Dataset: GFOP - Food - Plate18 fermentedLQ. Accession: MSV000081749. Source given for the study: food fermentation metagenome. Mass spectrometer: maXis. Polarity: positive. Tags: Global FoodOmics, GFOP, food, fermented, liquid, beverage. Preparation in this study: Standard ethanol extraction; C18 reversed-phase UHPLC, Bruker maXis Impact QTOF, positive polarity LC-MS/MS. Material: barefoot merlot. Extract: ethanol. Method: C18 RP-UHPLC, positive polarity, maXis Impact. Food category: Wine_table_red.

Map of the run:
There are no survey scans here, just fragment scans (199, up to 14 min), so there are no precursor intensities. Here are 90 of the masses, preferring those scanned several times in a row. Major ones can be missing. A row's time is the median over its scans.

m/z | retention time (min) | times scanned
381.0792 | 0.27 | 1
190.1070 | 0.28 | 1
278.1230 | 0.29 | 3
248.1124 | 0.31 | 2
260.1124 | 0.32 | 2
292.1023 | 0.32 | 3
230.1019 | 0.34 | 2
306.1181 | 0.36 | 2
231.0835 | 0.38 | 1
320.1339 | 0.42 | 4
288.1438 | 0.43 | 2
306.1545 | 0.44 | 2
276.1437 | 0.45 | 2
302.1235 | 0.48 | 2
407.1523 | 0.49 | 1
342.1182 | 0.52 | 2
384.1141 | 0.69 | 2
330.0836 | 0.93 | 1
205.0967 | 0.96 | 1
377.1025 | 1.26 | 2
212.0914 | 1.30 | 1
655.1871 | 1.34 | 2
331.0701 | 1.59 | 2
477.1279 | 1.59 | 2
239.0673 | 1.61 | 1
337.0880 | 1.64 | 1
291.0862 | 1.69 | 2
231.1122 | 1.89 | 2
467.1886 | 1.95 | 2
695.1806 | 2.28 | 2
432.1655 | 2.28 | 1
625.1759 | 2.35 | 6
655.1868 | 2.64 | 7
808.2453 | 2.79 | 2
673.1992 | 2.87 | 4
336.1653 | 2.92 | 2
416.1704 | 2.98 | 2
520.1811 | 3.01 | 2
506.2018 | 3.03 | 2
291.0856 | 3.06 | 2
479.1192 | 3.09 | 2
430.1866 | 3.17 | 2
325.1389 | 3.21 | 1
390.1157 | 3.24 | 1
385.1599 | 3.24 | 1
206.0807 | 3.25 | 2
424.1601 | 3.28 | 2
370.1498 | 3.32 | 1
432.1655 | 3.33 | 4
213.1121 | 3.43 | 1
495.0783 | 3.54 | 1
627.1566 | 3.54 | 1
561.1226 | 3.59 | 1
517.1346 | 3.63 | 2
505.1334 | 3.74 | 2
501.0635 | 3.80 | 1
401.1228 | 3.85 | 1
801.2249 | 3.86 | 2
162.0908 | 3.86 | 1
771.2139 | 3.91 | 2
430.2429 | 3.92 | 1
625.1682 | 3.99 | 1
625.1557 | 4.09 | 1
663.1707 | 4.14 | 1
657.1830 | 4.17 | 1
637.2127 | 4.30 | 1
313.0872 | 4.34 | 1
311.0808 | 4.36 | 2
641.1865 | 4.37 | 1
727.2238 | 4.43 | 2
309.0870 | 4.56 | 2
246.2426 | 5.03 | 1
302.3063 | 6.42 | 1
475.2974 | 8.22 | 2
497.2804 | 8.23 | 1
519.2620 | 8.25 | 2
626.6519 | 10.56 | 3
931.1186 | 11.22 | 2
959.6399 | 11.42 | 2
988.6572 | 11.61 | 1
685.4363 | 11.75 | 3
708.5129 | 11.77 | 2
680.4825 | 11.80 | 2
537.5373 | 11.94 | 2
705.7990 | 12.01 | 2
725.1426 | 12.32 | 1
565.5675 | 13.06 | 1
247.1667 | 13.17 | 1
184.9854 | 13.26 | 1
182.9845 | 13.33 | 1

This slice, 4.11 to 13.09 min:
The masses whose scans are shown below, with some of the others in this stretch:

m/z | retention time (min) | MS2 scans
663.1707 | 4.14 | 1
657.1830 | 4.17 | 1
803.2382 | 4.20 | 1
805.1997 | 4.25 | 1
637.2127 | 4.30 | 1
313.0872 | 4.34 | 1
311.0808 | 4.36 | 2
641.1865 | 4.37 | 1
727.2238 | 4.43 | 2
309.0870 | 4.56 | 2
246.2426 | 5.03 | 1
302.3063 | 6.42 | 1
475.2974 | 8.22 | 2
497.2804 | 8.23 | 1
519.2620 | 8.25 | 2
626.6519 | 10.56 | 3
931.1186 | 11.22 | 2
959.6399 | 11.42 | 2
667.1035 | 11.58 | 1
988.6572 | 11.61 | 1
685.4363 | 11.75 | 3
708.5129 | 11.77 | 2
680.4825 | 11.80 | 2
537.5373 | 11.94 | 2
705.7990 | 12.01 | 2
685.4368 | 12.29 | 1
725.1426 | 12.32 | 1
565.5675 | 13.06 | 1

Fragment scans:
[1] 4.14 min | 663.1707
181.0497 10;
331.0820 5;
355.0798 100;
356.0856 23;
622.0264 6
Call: Best ion formula, uncertain: C34H31O14+.
Peak assignments:
- 181.0497 C9H9O4+
- 331.0820 C17H15O7+
- 355.0798 C19H15O7+
Possible structures for C34H30O14 [M+H]+ (probability):
- COc1cc(-c2oc3cc(=O)cc4occc(c2OC2OC(COC(=O)C=Cc5ccc(O)cc5)C(O)C(O)C2O)c43)cc(OC)c1O 0.35
- not listed 0.65

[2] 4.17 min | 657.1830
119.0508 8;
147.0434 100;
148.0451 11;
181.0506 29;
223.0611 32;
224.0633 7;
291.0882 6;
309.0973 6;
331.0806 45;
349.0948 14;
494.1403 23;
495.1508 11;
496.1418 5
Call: Ion C32H33O15+, likely [M+H]+ of C32H32O15; structure open.
Peak assignments:
- 147.0434 C9H7O2+
- 223.0611 C11H11O5+
- 309.0973 C15H17O7+
- 331.0806 C17H15O7+
- 494.1403 C23H26O12+•
- 495.1508 C23H27O12+

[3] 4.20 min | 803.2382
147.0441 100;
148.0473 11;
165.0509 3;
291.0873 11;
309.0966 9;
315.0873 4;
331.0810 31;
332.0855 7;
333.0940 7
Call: Best ion formula, uncertain: C38H43O19+.
Peak assignments:
- 147.0441 C9H7O2+
- 291.0873 C15H15O6+
- 309.0966 C15H17O7+
- 331.0810 C17H15O7+

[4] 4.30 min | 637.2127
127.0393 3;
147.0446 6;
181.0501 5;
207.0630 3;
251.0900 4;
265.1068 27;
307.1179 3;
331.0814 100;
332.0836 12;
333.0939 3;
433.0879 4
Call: Best ion formula, uncertain: C30H37O15+.
Peak assignments:
- 147.0446 C9H7O2+
- 181.0501 C9H9O4+
- 265.1068 C14H17O5+
- 331.0814 C17H15O7+
Possible structures for C30H36O15 [M+H]+ (probability):
- malvidin 3-O-rutinoside, COc1cc(-c2oc3cc(=O)cc(O)c-3cc2OC2OC(COC3CC(C)C(O)C(O)C3O)C(O)C(O)C2O)cc(OC)c1O 0.40
- not listed 0.60

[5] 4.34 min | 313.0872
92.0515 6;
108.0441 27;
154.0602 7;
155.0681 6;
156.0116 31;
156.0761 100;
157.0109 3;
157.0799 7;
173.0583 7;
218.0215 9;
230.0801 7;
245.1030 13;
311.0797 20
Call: [M+H]+ of C12H14N4O4S; best candidate, uncertain: Sulfadimethoxine, COc1cc(NS(=O)(=O)c2ccc(N)cc2)nc(OC)n1. The selected precursor is its M+2 isotope peak.

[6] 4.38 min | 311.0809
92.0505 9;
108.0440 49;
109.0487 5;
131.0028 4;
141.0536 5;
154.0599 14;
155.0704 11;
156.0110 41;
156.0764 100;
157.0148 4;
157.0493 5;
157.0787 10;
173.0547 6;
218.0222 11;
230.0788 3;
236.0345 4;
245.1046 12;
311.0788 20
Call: Likely Sulfadimethoxine, COc1cc(NS(=O)(=O)c2ccc(N)cc2)nc(OC)n1 (C12H14N4O4S, [M+H]+).
Peak assignments:
- 108.0440 C6H6NO+
- 141.0536 C7H9O3+
- 154.0599 C6H8N3O2+
- 155.0704 C8H11O3+
- 156.0110 C6H6NO2S+
- 156.0764 C6H10N3O2+
- 157.0493 C7H9O4+
- 173.0547 C6H9N2O4+
- 218.0222 C6H8N3O4S+ (C6H7N lost)
- 311.0788 precursor
Possible structures for C12H14N4O4S [M+H]+ (probability):
- Sulfadimethoxine, COc1cc(NS(=O)(=O)c2ccc(N)cc2)nc(OC)n1 0.79
- sulphamoprine, COc1cc(OC)nc(NS(=O)(=O)c2ccc(N)cc2)n1 0.09
- Sulfadoxine, COc1ncnc(NS(=O)(=O)c2ccc(N)cc2)c1OC 0.05
- not listed 0.07

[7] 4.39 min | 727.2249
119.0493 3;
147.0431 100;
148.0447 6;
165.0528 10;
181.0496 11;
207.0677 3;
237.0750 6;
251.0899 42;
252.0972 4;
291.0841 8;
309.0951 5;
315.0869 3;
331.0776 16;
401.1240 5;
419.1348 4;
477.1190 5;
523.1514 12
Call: Ion C36H39O16+, likely [M+H]+ of C36H38O16; structure open.
Peak assignments:
- 147.0431 C9H7O2+
- 181.0496 C9H9O4+
- 237.0750 C12H13O5+
- 251.0899 C13H15O5+
- 309.0951 C15H17O7+
- 401.1240 C21H21O8+
- 477.1190 C26H21O9+

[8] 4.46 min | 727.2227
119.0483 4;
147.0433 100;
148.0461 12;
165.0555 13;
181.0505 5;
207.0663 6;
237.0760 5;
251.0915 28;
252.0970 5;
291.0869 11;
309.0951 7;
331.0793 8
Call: Best ion formula, uncertain: C36H39O16+.
Peak assignments:
- 119.0483 C8H7O+
- 147.0433 C9H7O2+
- 237.0760 C12H13O5+
- 251.0915 C13H15O5+
- 291.0869 C15H15O6+
- 309.0951 C15H17O7+
- 331.0793 C17H15O7+

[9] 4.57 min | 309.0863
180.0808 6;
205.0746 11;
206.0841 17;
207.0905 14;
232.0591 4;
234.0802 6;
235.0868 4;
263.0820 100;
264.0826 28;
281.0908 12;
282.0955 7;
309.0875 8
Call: Likely Flazin, O=C(O)c1cc2c([nH]c3ccccc32)c(-c2ccc(CO)o2)n1 (C17H12N2O4, [M+H]+).
Peak assignments:
- 180.0808 C13H10N+
- 205.0746 C14H9N2+
- 206.0841 C14H10N2+•
- 207.0905 C14H11N2+
- 232.0591 C12H10NO4+ (C5H3N lost)
- 235.0868 C15H11N2O+ (C2H2O3 lost)
- 263.0820 C16H11N2O2+ (CH2O2 lost)
- 281.0908 C16H13N2O3+ (CO lost)
- 309.0875 precursor
Possible structures for C17H12N2O4 [M+H]+ (probability):
- Flazin, O=C(O)c1cc2c([nH]c3ccccc32)c(-c2ccc(CO)o2)n1 0.81
- not listed 0.19

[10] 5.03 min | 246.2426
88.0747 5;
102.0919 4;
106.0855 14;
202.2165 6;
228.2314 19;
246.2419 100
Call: Ion formula C14H32NO2+; adduct and structure open. Likely class: Fatty Acyls.
Peak assignments:
- 202.2165 C12H28NO+ (C2H4O lost)
- 228.2314 C14H30NO+ (H2O lost)
- 246.2419 precursor

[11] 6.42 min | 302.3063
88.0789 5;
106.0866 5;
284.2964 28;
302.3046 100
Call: Ion formula C18H40NO2+; adduct and structure open. This scan alone may not settle the call.

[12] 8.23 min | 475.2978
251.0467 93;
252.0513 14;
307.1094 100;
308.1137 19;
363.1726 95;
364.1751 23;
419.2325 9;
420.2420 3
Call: Ion C28H44O4P+, likely [M+H]+ of C28H43O4P; structure open.
Peak assignments:
- 251.0467 C12H12O4P+
- 307.1094 C16H20O4P+
- 363.1726 C20H28O4P+
- 419.2325 C24H36O4P+ (C4H8 lost)

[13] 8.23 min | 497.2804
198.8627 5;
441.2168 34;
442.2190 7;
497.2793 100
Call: Appears at about the same time as scan 12, and the two masses fit one molecule, C28H43O4P, as [M+H]+ there and [M+Na]+ here. So this ion is probably C28H43NaO4P+.
Peak assignments:
- 441.2168 C24H35NaO4P+ (C4H8 lost)
- 497.2793 precursor

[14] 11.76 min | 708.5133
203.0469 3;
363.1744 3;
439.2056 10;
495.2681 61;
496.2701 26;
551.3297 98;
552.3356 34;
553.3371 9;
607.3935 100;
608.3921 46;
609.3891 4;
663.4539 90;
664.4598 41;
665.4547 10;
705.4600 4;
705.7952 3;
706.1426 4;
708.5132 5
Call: Tentative formulas, best first: C51H66NO+ 0.35. Mass differences fit C2H7N to 663.4539.

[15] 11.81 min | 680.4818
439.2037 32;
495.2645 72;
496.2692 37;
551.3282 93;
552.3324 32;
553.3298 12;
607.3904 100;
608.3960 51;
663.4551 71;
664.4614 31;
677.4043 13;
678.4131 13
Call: Likely Tris(2,4-di-tert-butylphenyl)phosphate, CC(C)(C)c1ccc(OP(=O)(Oc2ccc(C(C)(C)C)cc2C(C)(C)C)Oc2ccc(C(C)(C)C)cc2C(C)(C)C)c(C(C)(C)C)c1 (C42H63O4P, [M+NH4]+).
Peak assignments:
- 439.2037 C26H32O4P+
- 495.2645 C30H40O4P+
- 551.3282 C34H48O4P+
- 607.3904 C38H56O4P+ (C4H11N lost)
- 608.3960 C38H57O4P+•
- 663.4551 C42H64O4P+ (NH3 lost)
Possible structures for C42H63O4P [M+NH4]+ (probability):
- Tris(2,4-di-tert-butylphenyl)phosphate, CC(C)(C)c1ccc(OP(=O)(Oc2ccc(C(C)(C)C)cc2C(C)(C)C)Oc2ccc(C(C)(C)C)cc2C(C)(C)C)c(C(C)(C)C)c1 0.80
- not listed 0.20

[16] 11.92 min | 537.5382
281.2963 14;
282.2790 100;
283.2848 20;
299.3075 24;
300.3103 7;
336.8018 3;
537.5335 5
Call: [M+H]+ of C34H68N2O2; a weak lead is N-[2-(hexadecanoylamino)ethyl]hexadecanamide, CCCCCCCCCCCCCCCC(=O)NCCNC(=O)CCCCCCCCCCCCCCC or something close to it. Likely class: Fatty Acyls.
Peak assignments:
- 281.2963 C18H37N2+
- 282.2790 C18H36NO+
- 537.5335 precursor

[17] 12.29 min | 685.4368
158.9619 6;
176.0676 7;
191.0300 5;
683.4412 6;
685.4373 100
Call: Likely siloxane background ion. This scan alone may not settle the call.

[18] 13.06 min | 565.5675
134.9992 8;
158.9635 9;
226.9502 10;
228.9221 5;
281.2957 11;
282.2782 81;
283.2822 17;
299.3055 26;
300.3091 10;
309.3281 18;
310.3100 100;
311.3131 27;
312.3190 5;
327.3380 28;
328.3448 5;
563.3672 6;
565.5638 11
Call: [M+H]+ of C36H72N2O2; probably N-[2-(hexadecanoylamino)ethyl]octadecanamide, CCCCCCCCCCCCCCCCCC(=O)NCCNC(=O)CCCCCCCCCCCCCCC or a near isomer.
Peak assignments:
- 281.2957 C18H37N2+
- 282.2782 C18H36NO+
- 299.3055 C18H39N2O+
- 310.3100 C20H40NO+
- 327.3380 C20H43N2O+
- 565.5638 precursor

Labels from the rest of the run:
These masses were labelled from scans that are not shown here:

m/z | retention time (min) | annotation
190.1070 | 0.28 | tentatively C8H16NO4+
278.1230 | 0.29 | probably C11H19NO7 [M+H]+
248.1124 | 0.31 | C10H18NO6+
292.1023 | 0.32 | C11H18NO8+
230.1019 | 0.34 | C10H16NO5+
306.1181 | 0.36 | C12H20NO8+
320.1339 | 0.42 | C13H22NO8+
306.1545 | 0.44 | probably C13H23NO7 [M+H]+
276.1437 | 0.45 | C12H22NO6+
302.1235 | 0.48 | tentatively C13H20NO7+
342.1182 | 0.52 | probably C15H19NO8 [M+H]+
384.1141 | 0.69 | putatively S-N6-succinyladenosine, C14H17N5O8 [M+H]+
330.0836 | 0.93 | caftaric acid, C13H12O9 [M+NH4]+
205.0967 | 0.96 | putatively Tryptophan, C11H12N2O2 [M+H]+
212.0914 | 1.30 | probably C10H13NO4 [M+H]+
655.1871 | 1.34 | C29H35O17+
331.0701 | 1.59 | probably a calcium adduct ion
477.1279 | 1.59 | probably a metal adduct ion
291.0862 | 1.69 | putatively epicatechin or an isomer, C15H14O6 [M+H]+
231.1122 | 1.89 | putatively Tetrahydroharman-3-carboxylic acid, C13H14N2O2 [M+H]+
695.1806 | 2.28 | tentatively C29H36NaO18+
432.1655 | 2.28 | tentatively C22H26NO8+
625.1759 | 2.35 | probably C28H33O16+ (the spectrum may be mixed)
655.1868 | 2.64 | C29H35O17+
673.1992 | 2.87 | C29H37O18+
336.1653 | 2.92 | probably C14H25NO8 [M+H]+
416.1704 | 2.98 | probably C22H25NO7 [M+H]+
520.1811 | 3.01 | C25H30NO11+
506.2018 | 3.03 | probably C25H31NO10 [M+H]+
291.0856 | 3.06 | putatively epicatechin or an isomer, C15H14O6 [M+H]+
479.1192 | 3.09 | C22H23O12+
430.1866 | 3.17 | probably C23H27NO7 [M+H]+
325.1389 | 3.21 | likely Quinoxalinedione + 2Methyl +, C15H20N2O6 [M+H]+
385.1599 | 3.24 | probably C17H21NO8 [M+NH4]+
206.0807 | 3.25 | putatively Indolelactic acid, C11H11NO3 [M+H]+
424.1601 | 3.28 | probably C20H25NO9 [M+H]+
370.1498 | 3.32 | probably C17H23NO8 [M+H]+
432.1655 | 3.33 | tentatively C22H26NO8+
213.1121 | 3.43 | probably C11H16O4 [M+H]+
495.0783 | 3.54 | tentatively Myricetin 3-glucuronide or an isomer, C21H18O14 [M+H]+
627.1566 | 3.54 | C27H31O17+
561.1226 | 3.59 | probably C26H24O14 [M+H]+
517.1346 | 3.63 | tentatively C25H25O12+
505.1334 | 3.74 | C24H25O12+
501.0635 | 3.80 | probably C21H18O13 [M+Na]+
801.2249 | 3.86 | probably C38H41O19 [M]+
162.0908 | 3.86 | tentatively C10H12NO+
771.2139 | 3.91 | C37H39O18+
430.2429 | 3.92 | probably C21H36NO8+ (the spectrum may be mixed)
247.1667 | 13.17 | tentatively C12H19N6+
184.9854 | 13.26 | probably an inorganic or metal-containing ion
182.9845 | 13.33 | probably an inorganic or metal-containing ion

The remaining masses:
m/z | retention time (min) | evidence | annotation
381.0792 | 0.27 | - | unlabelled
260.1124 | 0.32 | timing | probably [M+H-H2O]+ of the molecule that gives 278.1230 (C11H19NO7)
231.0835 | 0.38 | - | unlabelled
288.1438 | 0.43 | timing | probably [M+H-H2O]+ of the molecule that gives 306.1545 (C13H23NO7)
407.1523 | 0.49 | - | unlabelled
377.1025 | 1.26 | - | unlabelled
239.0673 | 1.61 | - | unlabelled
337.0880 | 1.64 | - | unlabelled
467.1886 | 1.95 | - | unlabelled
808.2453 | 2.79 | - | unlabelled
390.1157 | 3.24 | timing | probably [M+Na]+ of the molecule that gives 385.1599 (C17H21NO8)
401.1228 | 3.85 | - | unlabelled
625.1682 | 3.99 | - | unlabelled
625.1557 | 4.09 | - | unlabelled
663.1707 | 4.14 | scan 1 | tentatively C34H31O14+
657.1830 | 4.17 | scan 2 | probably C32H32O15 [M+H]+
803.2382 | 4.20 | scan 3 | tentatively C38H43O19+
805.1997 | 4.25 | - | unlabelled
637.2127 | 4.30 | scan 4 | tentatively C30H37O15+
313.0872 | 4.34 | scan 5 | perhaps an isotope peak of C12H15N4O4S+
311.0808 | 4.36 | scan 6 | likely Sulfadimethoxine, C12H14N4O4S [M+H]+, often an added standard
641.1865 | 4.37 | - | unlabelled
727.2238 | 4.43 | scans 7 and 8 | probably C36H38O16 [M+H]+
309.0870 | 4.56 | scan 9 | likely Flazin, C17H12N2O4 [M+H]+
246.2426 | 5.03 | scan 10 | C14H32NO2+
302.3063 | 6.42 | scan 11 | probably C18H40NO2+
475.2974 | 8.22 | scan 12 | probably C28H43O4P [M+H]+
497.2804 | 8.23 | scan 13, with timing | probably [M+Na]+ of the molecule that gives 475.2974 (C28H43O4P)
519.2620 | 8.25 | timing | probably [M+2Na-H]+ of the molecule that gives 475.2974 (C28H43O4P)
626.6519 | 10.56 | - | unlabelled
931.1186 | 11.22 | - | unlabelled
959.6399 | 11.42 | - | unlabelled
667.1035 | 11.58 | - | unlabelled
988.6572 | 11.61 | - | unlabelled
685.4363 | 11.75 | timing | probably [M+Na]+ of the molecule that gives 680.4825 (likely Tris(2,4-di-tert-butylphenyl)phosphate), usually a lab contaminant
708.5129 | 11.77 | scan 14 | unlabelled
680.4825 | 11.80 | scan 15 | likely Tris(2,4-di-tert-butylphenyl)phosphate, C42H63O4P [M+NH4]+, usually a lab contaminant
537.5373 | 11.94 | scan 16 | tentatively N-[2-(hexadecanoylamino)ethyl]hexadecanamide or an isomer, C34H68N2O2 [M+H]+, usually a lab contaminant
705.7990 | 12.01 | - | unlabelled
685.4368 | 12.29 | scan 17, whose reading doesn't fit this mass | unlabelled
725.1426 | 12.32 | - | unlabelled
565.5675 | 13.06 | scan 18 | likely N-[2-(hexadecanoylamino)ethyl]octadecanamide or an isomer, C36H72N2O2 [M+H]+, usually a lab contaminant

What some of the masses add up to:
- At 0.29 min, 2 masses probably come from one molecule, C11H19NO7: 278.1230 [M+H]+ and 260.1124 [M+H-H2O]+.
- At 0.44 min, 2 masses probably come from one molecule, C13H23NO7: 306.1545 [M+H]+ and 288.1438 [M+H-H2O]+.
- At 3.24 min, 2 masses probably come from one molecule, C17H21NO8: 385.1599 [M+NH4]+ and 390.1157 [M+Na]+.
- At 8.22 min, 3 masses probably come from one molecule, C28H43O4P: 475.2974 [M+H]+, 497.2804 [M+Na]+ and 519.2620 [M+2Na-H]+.
- At 11.80 min, 2 masses probably come from one molecule, likely Tris(2,4-di-tert-butylphenyl)phosphate (C42H63O4P), usually a lab contaminant: 680.4825 [M+NH4]+ and 685.4363 [M+Na]+.